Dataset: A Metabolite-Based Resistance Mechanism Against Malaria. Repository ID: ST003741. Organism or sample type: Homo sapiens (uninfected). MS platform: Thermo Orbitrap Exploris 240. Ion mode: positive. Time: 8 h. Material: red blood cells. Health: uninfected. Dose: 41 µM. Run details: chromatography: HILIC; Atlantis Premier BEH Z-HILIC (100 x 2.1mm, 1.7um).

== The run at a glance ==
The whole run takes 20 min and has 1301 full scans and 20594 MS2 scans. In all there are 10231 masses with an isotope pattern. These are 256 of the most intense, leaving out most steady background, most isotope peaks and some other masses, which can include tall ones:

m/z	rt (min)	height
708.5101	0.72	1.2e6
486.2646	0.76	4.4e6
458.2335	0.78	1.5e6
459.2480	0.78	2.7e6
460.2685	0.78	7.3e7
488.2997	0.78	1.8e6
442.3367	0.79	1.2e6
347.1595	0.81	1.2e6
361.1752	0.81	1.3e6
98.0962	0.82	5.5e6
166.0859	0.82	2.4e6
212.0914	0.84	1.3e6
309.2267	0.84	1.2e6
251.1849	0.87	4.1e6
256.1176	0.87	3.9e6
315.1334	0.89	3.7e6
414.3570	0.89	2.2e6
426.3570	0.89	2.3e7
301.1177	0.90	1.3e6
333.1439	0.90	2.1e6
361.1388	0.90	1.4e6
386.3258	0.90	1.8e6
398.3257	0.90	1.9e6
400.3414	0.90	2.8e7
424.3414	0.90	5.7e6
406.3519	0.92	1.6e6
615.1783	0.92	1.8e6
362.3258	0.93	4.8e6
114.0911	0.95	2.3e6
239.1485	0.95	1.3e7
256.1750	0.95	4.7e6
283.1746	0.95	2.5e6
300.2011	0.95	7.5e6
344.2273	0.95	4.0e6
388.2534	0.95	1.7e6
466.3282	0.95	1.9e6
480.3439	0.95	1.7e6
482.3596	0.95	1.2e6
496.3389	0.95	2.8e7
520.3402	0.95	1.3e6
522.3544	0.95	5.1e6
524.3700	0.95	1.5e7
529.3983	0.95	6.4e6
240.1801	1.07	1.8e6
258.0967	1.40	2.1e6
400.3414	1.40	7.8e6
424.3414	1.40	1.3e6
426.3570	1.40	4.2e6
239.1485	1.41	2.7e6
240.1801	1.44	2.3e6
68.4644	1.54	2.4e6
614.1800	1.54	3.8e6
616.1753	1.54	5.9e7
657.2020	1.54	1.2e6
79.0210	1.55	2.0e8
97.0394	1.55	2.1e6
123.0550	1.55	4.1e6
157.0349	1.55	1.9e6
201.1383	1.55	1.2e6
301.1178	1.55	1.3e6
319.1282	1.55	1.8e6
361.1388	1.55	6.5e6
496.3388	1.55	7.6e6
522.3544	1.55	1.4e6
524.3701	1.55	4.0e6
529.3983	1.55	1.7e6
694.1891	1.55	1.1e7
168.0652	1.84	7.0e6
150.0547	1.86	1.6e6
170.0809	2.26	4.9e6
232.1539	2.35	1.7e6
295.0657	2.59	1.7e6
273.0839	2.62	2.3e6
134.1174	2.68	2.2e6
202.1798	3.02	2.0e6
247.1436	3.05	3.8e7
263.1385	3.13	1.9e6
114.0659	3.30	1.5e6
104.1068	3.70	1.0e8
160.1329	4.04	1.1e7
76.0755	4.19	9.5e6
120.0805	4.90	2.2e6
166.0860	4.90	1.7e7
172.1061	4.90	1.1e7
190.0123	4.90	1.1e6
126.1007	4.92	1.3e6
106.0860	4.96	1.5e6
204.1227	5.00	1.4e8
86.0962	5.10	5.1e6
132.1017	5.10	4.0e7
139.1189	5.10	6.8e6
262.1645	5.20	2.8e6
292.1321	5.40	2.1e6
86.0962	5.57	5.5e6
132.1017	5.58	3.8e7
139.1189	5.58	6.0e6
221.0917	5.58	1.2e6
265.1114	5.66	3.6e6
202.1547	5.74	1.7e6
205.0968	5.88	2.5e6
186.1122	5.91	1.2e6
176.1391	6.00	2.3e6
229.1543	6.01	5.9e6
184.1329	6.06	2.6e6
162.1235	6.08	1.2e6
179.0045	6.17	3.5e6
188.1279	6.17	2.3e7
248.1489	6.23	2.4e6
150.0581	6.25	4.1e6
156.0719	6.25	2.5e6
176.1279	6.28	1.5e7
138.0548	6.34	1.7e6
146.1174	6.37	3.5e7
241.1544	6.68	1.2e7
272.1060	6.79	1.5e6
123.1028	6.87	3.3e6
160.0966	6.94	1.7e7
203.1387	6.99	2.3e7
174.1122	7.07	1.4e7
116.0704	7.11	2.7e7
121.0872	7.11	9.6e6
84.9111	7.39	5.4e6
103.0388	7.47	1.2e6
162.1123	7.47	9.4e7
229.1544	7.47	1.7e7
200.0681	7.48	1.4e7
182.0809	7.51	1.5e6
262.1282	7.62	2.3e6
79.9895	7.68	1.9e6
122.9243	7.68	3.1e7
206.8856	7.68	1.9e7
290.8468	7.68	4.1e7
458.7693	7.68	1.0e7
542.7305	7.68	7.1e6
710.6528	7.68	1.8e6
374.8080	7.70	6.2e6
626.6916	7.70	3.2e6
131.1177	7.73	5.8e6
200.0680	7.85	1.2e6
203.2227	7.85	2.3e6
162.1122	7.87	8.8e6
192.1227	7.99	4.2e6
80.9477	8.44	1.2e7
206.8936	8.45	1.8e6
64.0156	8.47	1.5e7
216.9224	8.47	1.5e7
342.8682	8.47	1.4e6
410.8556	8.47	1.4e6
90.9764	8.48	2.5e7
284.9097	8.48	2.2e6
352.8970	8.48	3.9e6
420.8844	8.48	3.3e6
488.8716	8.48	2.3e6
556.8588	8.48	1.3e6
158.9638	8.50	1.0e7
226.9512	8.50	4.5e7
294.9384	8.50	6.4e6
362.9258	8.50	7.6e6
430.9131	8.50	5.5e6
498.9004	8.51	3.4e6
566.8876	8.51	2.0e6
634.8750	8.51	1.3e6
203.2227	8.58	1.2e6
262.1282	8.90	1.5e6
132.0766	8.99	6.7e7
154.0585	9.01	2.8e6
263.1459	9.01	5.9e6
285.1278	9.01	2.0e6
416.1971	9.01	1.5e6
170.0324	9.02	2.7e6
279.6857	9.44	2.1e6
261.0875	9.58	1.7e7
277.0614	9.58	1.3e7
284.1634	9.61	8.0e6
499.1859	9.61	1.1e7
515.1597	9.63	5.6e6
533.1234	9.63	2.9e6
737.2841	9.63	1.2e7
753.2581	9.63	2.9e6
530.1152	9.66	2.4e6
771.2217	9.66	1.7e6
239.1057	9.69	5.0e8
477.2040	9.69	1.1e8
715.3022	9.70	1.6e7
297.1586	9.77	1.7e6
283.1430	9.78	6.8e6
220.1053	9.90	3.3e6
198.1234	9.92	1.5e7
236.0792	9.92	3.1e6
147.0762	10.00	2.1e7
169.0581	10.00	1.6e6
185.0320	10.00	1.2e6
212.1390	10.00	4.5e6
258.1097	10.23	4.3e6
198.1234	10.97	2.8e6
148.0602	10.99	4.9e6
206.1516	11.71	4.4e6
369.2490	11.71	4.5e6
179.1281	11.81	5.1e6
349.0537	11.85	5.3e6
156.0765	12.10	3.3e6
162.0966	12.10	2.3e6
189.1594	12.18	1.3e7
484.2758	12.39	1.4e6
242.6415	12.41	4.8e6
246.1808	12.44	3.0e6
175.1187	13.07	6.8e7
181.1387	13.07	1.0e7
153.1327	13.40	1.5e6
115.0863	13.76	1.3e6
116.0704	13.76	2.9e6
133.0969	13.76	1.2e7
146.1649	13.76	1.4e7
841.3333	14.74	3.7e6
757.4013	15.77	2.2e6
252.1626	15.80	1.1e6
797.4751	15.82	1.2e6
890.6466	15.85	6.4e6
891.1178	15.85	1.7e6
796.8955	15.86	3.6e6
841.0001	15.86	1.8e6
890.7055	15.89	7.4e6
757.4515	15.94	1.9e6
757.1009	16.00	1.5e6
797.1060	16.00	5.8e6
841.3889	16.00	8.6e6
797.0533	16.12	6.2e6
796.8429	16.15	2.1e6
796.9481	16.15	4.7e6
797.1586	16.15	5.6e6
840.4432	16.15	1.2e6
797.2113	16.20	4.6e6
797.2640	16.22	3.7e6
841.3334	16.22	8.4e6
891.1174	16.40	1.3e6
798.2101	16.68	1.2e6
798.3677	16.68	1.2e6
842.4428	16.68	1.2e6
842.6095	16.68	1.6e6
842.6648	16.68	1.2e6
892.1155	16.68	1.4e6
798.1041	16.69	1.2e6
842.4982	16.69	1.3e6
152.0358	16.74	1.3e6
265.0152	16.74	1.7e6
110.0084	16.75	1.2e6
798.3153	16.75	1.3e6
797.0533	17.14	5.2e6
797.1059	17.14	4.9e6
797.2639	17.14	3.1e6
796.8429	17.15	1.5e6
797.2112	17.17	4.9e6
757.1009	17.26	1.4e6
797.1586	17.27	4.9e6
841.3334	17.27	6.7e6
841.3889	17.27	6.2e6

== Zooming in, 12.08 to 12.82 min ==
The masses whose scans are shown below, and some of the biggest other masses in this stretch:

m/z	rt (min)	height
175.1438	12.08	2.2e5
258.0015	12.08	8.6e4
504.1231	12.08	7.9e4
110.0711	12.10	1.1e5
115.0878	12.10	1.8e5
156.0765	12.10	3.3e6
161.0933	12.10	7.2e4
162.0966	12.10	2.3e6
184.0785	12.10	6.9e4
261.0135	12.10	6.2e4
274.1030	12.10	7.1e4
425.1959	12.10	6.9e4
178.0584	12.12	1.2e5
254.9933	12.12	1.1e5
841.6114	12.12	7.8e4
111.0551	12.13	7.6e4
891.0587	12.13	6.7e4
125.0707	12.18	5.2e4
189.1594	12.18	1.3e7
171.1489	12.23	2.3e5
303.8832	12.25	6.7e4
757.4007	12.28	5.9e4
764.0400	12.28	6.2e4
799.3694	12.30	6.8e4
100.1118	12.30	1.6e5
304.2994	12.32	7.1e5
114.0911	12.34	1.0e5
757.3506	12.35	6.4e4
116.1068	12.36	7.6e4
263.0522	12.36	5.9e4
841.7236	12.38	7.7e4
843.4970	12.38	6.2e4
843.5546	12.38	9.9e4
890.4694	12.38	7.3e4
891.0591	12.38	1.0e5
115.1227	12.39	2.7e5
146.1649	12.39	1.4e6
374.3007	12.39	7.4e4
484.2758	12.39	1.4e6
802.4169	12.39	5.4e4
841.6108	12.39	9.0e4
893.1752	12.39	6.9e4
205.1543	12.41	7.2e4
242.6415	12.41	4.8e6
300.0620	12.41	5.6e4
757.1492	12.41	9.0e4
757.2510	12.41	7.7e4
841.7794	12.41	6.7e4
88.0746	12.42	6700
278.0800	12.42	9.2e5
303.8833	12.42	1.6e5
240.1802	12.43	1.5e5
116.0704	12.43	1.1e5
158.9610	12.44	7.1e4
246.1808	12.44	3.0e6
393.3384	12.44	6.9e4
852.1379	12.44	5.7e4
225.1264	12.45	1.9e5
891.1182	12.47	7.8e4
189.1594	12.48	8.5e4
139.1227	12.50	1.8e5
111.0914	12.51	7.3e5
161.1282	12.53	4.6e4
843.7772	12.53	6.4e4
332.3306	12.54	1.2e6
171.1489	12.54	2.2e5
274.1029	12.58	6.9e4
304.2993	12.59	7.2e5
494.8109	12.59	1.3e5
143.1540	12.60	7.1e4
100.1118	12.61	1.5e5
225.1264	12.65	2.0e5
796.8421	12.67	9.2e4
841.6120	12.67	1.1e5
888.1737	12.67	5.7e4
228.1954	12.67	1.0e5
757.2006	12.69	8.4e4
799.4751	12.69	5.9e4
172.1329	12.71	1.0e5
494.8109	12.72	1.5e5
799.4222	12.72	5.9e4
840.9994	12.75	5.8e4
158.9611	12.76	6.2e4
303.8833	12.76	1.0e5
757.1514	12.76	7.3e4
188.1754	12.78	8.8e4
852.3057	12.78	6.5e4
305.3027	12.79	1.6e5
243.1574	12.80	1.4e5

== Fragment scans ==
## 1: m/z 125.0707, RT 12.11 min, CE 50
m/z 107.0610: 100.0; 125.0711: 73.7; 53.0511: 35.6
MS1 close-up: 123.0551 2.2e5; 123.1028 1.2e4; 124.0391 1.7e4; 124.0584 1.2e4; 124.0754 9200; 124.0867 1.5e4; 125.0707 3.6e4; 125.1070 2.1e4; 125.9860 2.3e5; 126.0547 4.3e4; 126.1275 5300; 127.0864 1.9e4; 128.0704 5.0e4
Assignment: Likely formula C6H8N2O ([M+H]+, ion C6H9N2O+). This scan alone may not settle the call. (p = 0.82).
Fragment ions: m/z 107.0610 C6H7N2+ (loss of H2O) | m/z 125.0711 C6H9N2O+ precursor
Ranked candidates for C6H8N2O [M+H]+: 2,4-diaminophenol, Nc1ccc(O)c(N)c1, p=0.35 | other, p=0.65

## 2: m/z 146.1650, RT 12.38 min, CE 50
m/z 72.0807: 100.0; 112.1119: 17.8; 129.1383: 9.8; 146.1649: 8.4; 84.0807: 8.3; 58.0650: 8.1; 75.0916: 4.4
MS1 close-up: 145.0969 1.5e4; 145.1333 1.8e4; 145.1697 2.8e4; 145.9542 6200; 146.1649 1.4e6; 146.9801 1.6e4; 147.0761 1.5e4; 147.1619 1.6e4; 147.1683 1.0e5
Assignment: [M+H]+, C7H19N3, NCCCCNCCCN, spermidine [level 2]. Belongs to Organic nitrogen compounds > Organonitrogen compounds.
Fragment ions: m/z 58.0650 C3H8N+ (loss of C4H12N2) | m/z 72.0807 C4H10N+ from *CCCCN | m/z 75.0916 C3H11N2+ (loss of C4H9N) | m/z 129.1383 C7H17N2+ (loss of NH3) | m/z 146.1649 C7H20N3+ precursor

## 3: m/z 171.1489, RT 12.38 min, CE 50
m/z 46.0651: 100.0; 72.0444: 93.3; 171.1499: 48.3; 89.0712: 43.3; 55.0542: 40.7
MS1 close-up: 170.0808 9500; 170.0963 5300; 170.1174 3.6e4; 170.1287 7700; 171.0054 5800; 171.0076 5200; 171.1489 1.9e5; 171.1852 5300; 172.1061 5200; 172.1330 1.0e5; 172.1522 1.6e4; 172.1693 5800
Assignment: Likely formula C9H18N2O ([M+H]+, ion C9H19N2O+). (p = 0.99). Likely class: Organic carbonic acids and derivatives.
Fragment ions: m/z 46.0651 C2H8N+ | m/z 55.0542 C4H7+ | m/z 72.0444 C3H6NO+ (loss of C6H13N) | m/z 89.0712 C3H9N2O+ (loss of C6H10) | m/z 171.1499 C9H19N2O+ precursor
Ranked candidates for C9H18N2O [M+H]+: 3-Cyclohexyl-1,1-dimethylurea, CN(C)C(=O)NC1CCCCC1, p=0.31 | other, p=0.69

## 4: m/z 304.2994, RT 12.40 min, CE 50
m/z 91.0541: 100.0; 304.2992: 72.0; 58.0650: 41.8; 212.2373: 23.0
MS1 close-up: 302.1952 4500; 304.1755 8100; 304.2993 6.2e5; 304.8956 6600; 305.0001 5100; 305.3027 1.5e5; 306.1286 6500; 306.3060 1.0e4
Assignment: Composition C21H38N+; not identified further. (p = 1.00). Likely class: Benzene and substituted derivatives.
Fragment ions: m/z 58.0650 C3H8N+ | m/z 91.0541 C7H7+ | m/z 212.2373 C14H30N+ (loss of C7H8) | m/z 304.2992 C21H38N+ precursor

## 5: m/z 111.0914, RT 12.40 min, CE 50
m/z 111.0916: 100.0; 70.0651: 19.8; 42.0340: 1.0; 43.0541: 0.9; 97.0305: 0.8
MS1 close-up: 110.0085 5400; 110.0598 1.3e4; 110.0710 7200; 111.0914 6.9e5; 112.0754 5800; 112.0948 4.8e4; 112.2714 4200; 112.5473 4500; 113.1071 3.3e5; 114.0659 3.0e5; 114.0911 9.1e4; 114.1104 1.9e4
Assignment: Composition C6H11N2+; not identified further. (p = 0.99).
Fragment ions: m/z 42.0340 C2H4N+ (loss of C4H7N) | m/z 43.0541 C3H7+ (loss of C3H4N2) | m/z 70.0651 C4H8N+ (loss of C2H3N) | m/z 111.0916 C6H11N2+ precursor

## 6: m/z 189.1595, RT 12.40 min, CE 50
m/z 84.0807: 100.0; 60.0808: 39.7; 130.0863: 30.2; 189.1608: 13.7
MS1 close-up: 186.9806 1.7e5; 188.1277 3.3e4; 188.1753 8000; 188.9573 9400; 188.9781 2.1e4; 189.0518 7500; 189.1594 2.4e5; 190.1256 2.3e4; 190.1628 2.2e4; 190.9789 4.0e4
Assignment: Composition C9H21N2O2+; not identified further. (p = 1.00). Likely class: Carboxylic acids and derivatives.
Fragment ions: m/z 60.0808 C3H10N+ | m/z 84.0807 C5H10N+ | m/z 130.0863 C6H12NO2+ (loss of C3H9N) | m/z 189.1608 C9H21N2O2+ precursor

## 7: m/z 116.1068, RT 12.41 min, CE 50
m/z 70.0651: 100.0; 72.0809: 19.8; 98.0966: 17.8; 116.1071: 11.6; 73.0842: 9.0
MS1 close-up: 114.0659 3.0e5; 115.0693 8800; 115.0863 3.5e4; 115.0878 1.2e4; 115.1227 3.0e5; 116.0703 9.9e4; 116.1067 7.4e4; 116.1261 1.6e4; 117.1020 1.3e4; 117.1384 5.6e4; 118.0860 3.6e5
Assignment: Composition C6H14NO+; not identified further. (p = 1.00).
Fragment ions: m/z 70.0651 C4H8N+ (loss of C2H6O) | m/z 72.0809 C4H10N+ (loss of C2H4O) | m/z 98.0966 C6H12N+ (loss of H2O) | m/z 116.1071 C6H14NO+ precursor

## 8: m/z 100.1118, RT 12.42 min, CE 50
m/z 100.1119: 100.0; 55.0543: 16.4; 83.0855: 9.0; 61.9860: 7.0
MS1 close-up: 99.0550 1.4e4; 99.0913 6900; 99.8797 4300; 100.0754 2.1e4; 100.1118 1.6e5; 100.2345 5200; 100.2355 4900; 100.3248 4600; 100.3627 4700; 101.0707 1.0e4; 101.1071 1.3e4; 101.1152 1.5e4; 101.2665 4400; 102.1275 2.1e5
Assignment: Composition C6H14N+; not identified further. (p = 1.00).
Fragment ions: m/z 55.0543 C4H7+ (loss of C2H7N) | m/z 83.0855 C6H11+ (loss of NH3) | m/z 100.1119 C6H14N+ precursor

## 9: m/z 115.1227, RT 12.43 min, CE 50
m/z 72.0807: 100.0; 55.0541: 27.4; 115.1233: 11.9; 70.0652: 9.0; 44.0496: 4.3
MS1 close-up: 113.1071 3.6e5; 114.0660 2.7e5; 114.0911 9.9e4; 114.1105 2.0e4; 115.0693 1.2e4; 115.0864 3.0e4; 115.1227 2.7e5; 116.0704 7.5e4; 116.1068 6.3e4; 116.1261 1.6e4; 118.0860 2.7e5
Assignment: Likely formula C6H14N2 ([M+H]+, ion C6H15N2+). (p = 0.74).
Fragment ions: m/z 44.0496 C2H6N+ (loss of C4H9N) | m/z 55.0541 C4H7+ (loss of C2H8N2) | m/z 70.0652 C4H8N+ (loss of C2H7N) | m/z 72.0807 C4H10N+ (loss of C2H5N) | m/z 115.1233 C6H15N2+ precursor
Ranked candidates for C6H14N2 [M+H]+: 2,4,5-trimethylimidazolidine, CC1NC(C)C(C)N1, p=0.05 | 2-methyl-1,3-diazepane, CC1NCCCCN1, p=0.04 | N'-ethenylbutane-1,4-diamine, C=CNCCCCN, p=0.04 | 2-(aziridin-1-yl)-2-methylpropan-1-amine, CC(C)(CN)N1CC1, p=0.03 | other, p=0.84

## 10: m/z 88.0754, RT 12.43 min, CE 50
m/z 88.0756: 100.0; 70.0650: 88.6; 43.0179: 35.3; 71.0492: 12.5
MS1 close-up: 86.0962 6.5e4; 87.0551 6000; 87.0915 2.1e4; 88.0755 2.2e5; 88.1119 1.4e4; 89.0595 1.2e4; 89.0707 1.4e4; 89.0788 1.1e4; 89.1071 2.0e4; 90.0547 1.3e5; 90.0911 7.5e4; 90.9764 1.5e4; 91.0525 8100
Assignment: Likely formula C4H9NO ([M+H]+, ion C4H10NO+). (p = 0.95).
Fragment ions: m/z 43.0179 C2H3O+ (loss of C2H7N) | m/z 70.0650 C4H8N+ (loss of H2O) | m/z 71.0492 C4H7O+ (loss of NH3) | m/z 88.0756 C4H10NO+ precursor
Ranked candidates for C4H9NO [M+H]+: 3-aminobutan-2-one, CC(=O)C(C)N, p=0.23 | 4-iminobutan-2-ol, CC(O)CC=N, p=0.03 | other, p=0.74

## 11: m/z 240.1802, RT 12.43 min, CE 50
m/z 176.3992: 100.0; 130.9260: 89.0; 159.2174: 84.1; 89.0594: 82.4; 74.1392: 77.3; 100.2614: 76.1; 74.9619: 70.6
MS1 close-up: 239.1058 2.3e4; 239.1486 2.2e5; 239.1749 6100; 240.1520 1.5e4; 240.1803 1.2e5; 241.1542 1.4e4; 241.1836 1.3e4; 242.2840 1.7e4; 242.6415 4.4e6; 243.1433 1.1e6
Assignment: Ion formula probably C10H26NO5+. Much of the strong signal is not assigned to this ion.

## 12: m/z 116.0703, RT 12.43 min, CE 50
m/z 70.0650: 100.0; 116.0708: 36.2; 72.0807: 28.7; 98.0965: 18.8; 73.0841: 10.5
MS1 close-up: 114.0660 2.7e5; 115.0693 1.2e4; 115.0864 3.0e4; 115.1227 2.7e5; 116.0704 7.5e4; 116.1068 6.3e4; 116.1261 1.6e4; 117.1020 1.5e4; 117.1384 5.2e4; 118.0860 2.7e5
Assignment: [M+H]+ of C5H9NO2: Proline, O=C(O)C1CCCN1. (p = 0.94). Likely class: Carboxylic acids and derivatives.
Fragment ions: m/z 70.0650 C4H8N+ pyrrolinium (proline/pyrrolidine immonium) | m/z 72.0807 C4H10N+ (loss of CO2) | m/z 116.0708 C5H10NO2+ precursor
Ranked candidates for C5H9NO2 [M+H]+: Proline, O=C(O)C1CCCN1, p=0.94 | other, p=0.06

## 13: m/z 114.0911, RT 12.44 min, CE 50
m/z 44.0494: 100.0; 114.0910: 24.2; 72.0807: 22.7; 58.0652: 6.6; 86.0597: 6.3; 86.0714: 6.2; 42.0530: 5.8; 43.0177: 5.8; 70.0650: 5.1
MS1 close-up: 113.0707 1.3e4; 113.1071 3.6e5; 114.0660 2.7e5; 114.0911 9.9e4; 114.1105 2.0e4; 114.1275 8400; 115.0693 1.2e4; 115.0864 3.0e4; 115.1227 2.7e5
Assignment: Composition C6H12NO+; not identified further. (p = 0.97).
Fragment ions: m/z 43.0177 C2H3O+ (loss of C4H9N) | m/z 44.0494 C2H6N+ (loss of C4H6O) | m/z 58.0652 C3H8N+ (loss of C3H4O) | m/z 70.0650 C4H8N+ (loss of C2H4O) | m/z 72.0807 C4H10N+ (loss of C2H2O) | m/z 86.0597 C4H8NO+ (loss of C2H4) | m/z 114.0910 C6H12NO+ precursor

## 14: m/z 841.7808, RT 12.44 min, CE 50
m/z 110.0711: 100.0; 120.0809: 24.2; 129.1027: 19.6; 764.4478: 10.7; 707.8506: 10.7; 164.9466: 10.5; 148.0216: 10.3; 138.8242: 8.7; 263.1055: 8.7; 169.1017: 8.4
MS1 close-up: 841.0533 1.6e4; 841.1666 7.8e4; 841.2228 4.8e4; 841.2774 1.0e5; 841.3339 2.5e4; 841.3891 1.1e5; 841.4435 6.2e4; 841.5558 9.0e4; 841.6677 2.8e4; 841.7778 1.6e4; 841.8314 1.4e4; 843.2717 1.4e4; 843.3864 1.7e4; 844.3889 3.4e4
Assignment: Fragments with one fitting formula: 120.0809 C8H10N+, 110.0711 C5H8N3+. No confident formula. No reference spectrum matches. The spectrum may be mixed.

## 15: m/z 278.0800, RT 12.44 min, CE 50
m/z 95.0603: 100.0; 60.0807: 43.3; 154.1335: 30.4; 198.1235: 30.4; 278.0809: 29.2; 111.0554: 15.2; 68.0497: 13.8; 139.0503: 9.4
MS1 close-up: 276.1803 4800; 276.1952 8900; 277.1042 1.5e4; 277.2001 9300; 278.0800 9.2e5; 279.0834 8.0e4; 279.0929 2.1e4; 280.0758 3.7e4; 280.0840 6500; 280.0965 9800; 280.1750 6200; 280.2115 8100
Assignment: Likely formula C9H16N3O5S ([M]+, ion C9H16N3O5S+). (p = 0.93). Likely class: Carboxylic acids and derivatives.
Fragment ions: m/z 60.0807 C3H10N+ | m/z 68.0497 C4H6N+ | m/z 95.0603 C5H7N2+ | m/z 111.0554 C5H7N2O+ | m/z 139.0503 C6H7N2O2+ | m/z 154.1335 C8H16N3+ | m/z 198.1235 C9H16N3O2+ (loss of SO3) | m/z 278.0809 C9H16N3O5S+ precursor
Ranked candidates: C[N+](C)(C)C(Cc1cnc(S(=O)(=O)O)[nH]1)C(=O)[O-] as [M]+, p=0.15 | C[N+](C)(C)C(Cc1cn(S(=O)(=O)O)cn1)C(=O)O as [M]+ (in silico), p=0.09 | other, p=0.76

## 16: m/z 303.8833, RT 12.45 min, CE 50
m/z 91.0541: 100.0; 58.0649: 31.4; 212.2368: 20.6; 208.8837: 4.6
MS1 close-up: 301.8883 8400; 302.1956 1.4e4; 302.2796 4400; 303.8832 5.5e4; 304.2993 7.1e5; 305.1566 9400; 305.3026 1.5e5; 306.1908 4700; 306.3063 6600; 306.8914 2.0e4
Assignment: Fragments with one fitting formula: 91.0541 C7H7+, 58.0649 C3H8N+. No confident formula. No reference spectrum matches. The spectrum may be mixed.

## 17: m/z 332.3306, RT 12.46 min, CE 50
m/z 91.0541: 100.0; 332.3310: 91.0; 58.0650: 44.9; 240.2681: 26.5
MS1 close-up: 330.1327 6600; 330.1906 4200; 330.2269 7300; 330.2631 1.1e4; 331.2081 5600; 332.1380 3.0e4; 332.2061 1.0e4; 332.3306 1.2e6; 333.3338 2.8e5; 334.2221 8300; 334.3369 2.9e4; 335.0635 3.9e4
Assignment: [M]+ of C23H42N: Benzyl-dimethyl-tetradecylammonium, CCCCCCCCCCCCCC[N+](C)(C)Cc1ccccc1, or an isomer much like it. (p = 0.97). Likely class: Benzene and substituted derivatives.
Fragment ions: m/z 58.0650 C3H8N+ | m/z 91.0541 C7H7+ | m/z 240.2681 C16H34N+ (loss of C7H8) | m/z 332.3310 C23H42N+ precursor

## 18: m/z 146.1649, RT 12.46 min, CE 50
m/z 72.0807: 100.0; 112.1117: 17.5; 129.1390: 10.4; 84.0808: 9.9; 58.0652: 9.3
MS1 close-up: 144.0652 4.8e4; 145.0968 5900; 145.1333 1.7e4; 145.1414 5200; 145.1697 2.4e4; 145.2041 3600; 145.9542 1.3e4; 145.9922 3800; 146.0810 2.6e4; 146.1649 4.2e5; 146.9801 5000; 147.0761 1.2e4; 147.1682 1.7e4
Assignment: Putatively spermidine (C7H19N3, [M+H]+): NCCCCNCCCN. (Organic nitrogen compounds / Organonitrogen compounds).
Fragment ions: m/z 58.0652 C3H8N+ (loss of C4H12N2) | m/z 72.0807 C4H10N+ from *CCCCN | m/z 129.1390 C7H17N2+ (loss of NH3)

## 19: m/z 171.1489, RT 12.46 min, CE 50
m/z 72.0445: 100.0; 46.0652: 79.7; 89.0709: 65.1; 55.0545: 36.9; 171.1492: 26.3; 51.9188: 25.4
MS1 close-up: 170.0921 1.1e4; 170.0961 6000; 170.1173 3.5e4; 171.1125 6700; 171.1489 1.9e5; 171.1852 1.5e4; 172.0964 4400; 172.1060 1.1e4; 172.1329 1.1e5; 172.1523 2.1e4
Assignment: [M+H]+ of C9H18N2O: 3-Cyclohexyl-1,1-dimethylurea, CN(C)C(=O)NC1CCCCC1. (p = 0.91). Likely class: Organic carbonic acids and derivatives.
Fragment ions: m/z 46.0652 C2H8N+ | m/z 55.0545 C4H7+ | m/z 72.0445 C3H6NO+ (loss of C6H13N) | m/z 89.0709 C3H9N2O+ (loss of C6H10) | m/z 171.1492 C9H19N2O+ precursor
Ranked candidates for C9H18N2O [M+H]+: 3-Cyclohexyl-1,1-dimethylurea, CN(C)C(=O)NC1CCCCC1, p=0.91 | other, p=0.09

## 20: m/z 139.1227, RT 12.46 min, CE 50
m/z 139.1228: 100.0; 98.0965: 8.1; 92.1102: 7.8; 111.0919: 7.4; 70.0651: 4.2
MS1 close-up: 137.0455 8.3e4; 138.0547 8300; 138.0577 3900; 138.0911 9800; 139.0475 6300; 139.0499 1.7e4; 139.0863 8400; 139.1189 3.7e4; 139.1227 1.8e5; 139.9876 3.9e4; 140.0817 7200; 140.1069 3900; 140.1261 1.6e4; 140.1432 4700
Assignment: Composition C8H15N2+; not identified further. (p = 0.99).
Fragment ions: m/z 70.0651 C4H8N+ (loss of C4H7N) | m/z 98.0965 C6H12N+ (loss of C2H3N) | m/z 111.0919 C6H11N2+ (loss of C2H4) | m/z 139.1228 C8H15N2+ precursor

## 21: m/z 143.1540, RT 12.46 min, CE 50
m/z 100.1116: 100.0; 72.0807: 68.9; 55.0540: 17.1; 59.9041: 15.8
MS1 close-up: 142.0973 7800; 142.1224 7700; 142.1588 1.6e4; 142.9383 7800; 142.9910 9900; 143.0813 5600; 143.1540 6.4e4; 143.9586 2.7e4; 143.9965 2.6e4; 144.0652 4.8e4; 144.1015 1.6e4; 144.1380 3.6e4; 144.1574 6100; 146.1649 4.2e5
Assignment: Composition C8H19N2+; not identified further. (p = 1.00).
Fragment ions: m/z 55.0540 C4H7+ (loss of C4H12N2) | m/z 72.0807 C4H10N+ (loss of C4H9N) | m/z 100.1116 C6H14N+ (loss of C2H5N)

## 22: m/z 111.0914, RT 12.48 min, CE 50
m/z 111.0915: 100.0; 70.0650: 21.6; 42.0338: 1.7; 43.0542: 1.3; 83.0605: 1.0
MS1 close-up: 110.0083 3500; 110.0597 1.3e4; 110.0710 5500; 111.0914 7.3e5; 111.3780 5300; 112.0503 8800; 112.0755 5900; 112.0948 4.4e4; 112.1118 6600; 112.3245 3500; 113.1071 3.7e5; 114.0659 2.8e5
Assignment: Composition C6H11N2+; not identified further. (p = 0.99).
Fragment ions: m/z 42.0338 C2H4N+ (loss of C4H7N) | m/z 43.0542 C3H7+ (loss of C3H4N2) | m/z 70.0650 C4H8N+ (loss of C2H3N) | m/z 83.0605 C4H7N2+ (loss of C2H4) | m/z 111.0915 C6H11N2+ precursor

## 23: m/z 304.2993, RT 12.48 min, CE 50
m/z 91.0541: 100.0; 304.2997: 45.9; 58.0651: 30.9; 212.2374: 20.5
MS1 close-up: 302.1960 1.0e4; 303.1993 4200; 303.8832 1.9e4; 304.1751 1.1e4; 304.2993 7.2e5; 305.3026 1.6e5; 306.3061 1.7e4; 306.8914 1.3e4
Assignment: Composition C21H38N+; not identified further. (p = 1.00). Likely class: Benzene and substituted derivatives.
Fragment ions: m/z 58.0651 C3H8N+ | m/z 91.0541 C7H7+ | m/z 212.2374 C14H30N+ (loss of C7H8) | m/z 304.2997 C21H38N+ precursor

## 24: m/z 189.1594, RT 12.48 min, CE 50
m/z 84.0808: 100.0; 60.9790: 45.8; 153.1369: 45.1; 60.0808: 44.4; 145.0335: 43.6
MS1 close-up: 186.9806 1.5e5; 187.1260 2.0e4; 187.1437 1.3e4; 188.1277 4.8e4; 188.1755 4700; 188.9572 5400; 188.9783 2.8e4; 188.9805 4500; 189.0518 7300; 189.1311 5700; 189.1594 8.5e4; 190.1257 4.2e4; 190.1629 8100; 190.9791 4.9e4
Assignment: Composition C9H21N2O2+; not identified further. (p = 0.99).
Fragment ions: m/z 60.0808 C3H10N+ | m/z 84.0808 C5H10N+

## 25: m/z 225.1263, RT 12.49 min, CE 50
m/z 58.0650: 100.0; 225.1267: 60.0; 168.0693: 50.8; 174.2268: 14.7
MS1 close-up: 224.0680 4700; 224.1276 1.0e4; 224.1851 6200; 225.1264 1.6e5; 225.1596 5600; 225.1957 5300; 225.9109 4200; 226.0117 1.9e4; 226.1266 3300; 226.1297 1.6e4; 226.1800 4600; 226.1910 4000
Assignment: Composition C8H21N2O3S+; not identified further. (p = 0.98).
Fragment ions: m/z 58.0650 C3H8N+ | m/z 168.0693 C5H14NO3S+ (loss of C3H7N) | m/z 225.1267 C8H21N2O3S+ precursor

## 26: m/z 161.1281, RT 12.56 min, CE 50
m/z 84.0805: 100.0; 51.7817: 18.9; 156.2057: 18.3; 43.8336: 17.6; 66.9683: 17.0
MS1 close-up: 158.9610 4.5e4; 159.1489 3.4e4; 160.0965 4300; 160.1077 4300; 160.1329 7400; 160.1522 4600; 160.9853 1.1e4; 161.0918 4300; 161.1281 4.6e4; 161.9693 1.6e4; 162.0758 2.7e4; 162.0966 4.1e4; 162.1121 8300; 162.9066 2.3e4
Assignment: Composition C7H17N2O2+; not identified further. (p = 1.00).
Fragment ions: m/z 84.0805 C5H10N+ (loss of C2H7NO2)

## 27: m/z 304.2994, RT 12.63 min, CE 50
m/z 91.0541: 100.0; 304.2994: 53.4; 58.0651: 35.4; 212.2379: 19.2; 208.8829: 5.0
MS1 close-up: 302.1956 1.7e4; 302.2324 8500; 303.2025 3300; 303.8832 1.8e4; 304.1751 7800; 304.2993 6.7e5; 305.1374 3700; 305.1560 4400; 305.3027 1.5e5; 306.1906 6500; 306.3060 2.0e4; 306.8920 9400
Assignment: [M]+ of C21H38N: Benzododecinium, CCCCCCCCCCCC[N+](C)(C)Cc1ccccc1, or an isomer much like it. (p = 0.96). Likely class: Benzene and substituted derivatives.
Fragment ions: m/z 58.0651 C3H8N+ | m/z 91.0541 C7H7+ | m/z 212.2379 C14H30N+ (loss of C7H8) | m/z 304.2994 C21H38N+ precursor

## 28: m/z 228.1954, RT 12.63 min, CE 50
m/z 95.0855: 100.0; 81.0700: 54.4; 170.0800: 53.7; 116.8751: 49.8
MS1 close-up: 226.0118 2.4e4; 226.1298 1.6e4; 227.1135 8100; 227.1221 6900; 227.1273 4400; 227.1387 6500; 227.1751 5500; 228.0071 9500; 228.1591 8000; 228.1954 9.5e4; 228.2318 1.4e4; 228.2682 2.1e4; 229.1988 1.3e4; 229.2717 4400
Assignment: Composition C13H26NO2+; not identified further. (p = 1.00).
Fragment ions: m/z 81.0700 C6H9+ | m/z 95.0855 C7H11+

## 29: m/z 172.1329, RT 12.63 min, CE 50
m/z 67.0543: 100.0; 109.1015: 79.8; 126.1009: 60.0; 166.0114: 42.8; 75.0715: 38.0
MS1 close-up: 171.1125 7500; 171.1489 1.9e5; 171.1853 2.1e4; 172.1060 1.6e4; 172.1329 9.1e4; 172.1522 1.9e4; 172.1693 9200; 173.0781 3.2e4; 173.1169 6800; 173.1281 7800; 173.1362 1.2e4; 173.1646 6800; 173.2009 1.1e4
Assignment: Composition C9H18NO2+; not identified further. (p = 0.99).
Fragment ions: m/z 67.0543 C5H7+ | m/z 109.1015 C8H13+ (loss of CH5NO2)

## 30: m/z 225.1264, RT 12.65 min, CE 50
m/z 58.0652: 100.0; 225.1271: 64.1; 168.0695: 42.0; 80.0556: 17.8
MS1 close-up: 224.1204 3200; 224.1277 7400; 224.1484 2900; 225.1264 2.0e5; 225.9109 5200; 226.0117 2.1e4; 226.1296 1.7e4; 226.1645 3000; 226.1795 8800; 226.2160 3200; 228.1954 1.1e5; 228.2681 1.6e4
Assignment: Composition C8H21N2O3S+; not identified further. (p = 0.99).
Fragment ions: m/z 58.0652 C3H8N+ | m/z 168.0695 C5H14NO3S+ (loss of C3H7N) | m/z 225.1271 C8H21N2O3S+ precursor

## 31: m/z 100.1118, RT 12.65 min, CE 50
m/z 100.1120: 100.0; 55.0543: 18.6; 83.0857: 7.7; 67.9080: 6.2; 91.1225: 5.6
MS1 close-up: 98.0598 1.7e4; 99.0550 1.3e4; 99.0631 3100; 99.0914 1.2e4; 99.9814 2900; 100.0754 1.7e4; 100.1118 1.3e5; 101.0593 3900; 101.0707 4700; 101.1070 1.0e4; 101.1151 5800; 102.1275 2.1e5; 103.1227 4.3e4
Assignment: Composition C6H14N+; not identified further. (p = 1.00). Likely class: Organonitrogen compounds.
Fragment ions: m/z 55.0543 C4H7+ (loss of C2H7N) | m/z 83.0857 C6H11+ (loss of NH3) | m/z 100.1120 C6H14N+ precursor

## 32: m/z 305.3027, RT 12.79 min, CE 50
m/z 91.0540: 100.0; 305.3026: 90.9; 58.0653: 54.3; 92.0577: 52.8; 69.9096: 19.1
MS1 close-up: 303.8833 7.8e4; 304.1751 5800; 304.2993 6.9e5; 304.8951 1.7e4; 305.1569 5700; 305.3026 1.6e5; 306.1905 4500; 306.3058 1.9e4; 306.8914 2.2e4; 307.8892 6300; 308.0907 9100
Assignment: [M]+ of C21H38N: Benzododecinium, CCCCCCCCCCCC[N+](C)(C)Cc1ccccc1, or an isomer much like it. (p = 0.90) Likely class: Benzene and substituted derivatives. The selected precursor is its M+1 isotope peak.

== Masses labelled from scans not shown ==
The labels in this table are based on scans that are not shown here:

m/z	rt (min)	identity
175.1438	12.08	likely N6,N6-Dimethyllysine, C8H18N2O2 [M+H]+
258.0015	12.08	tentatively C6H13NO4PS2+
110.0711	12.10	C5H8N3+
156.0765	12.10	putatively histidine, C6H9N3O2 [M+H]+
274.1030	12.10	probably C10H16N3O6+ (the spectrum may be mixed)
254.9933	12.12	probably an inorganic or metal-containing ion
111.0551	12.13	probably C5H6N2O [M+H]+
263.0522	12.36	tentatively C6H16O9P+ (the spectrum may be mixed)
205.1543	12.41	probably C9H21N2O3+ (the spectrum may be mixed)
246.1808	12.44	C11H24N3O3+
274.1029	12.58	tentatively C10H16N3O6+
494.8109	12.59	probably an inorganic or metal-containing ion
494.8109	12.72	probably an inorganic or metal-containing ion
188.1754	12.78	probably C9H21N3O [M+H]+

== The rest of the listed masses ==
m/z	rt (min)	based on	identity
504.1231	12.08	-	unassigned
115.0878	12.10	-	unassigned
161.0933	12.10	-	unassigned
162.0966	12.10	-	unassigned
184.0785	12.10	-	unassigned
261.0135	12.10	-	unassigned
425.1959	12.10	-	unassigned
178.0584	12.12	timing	probably [M+Na]+ of the molecule that gives 156.0765 (putatively histidine)
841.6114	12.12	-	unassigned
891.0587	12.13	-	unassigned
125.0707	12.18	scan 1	probably C6H8N2O [M+H]+
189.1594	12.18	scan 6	C9H21N2O2+
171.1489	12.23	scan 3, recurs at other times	probably C9H18N2O [M+H]+ (perhaps background, or a peak's tail)
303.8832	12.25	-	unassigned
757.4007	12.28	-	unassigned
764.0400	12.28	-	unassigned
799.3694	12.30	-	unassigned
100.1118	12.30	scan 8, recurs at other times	C6H14N+ (perhaps background, or a peak's tail)
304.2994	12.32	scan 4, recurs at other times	C21H38N+ (perhaps background, or a peak's tail)
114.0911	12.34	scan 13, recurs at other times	C6H12NO+ (perhaps background, or a peak's tail)
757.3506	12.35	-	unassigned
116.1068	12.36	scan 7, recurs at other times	C6H14NO+ (perhaps background, or a peak's tail)
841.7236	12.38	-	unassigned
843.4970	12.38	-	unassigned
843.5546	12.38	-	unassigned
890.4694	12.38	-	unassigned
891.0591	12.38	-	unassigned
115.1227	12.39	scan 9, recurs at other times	probably C6H14N2 [M+H]+ (perhaps background, or a peak's tail)
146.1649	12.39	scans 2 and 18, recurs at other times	putatively spermidine, C7H19N3 [M+H]+ (perhaps background, or a peak's tail)
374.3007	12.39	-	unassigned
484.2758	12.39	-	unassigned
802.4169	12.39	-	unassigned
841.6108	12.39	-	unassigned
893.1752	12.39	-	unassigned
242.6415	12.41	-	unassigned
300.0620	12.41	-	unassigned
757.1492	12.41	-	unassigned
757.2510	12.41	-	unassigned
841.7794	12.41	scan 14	unassigned
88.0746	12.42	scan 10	probably C4H9NO [M+H]+
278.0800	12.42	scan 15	probably C9H16N3O5S [M]+
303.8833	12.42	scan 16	unassigned
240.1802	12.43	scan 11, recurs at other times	tentatively C10H26NO5+ (the spectrum may be mixed) (perhaps background, or a peak's tail)
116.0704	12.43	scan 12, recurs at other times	Proline, C5H9NO2 [M+H]+ (perhaps background, or a peak's tail)
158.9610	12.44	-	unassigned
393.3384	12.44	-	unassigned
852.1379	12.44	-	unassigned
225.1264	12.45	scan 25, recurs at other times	C8H21N2O3S+ (perhaps background, or a peak's tail)
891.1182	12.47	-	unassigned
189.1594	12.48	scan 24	C9H21N2O2+
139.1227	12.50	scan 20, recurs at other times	C8H15N2+ (perhaps background, or a peak's tail)
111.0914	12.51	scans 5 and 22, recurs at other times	C6H11N2+ (perhaps background, or a peak's tail)
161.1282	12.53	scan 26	C7H17N2O2+
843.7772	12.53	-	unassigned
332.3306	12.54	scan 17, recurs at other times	Benzyl-dimethyl-tetradecylammonium or an isomer, C23H42N [M]+, usually a lab contaminant (perhaps background, or a peak's tail)
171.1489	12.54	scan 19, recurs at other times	3-Cyclohexyl-1,1-dimethylurea, C9H18N2O [M+H]+ (perhaps background, or a peak's tail)
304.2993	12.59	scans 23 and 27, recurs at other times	Benzododecinium or an isomer, C21H38N [M]+, usually a lab contaminant (perhaps background, or a peak's tail)
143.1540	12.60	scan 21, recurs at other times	C8H19N2+ (perhaps background, or a peak's tail)
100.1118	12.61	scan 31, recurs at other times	C6H14N+ (perhaps background, or a peak's tail)
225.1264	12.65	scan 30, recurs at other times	C8H21N2O3S+ (perhaps background, or a peak's tail)
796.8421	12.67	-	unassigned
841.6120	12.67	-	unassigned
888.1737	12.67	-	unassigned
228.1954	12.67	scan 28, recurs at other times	C13H26NO2+ (perhaps background, or a peak's tail)
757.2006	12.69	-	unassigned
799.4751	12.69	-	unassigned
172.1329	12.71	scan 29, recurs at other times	C9H18NO2+ (perhaps background, or a peak's tail)
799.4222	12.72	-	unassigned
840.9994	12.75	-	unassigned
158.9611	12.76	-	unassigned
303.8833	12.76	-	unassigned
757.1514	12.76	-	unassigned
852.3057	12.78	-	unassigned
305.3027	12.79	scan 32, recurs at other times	perhaps an isotope peak of C21H38N+ (perhaps background, or a peak's tail)
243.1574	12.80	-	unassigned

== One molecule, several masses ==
- At 12.10 min, 2 masses probably come from one molecule, putatively histidine (C6H9N3O2): 156.0765 [M+H]+ and 178.0584 [M+Na]+.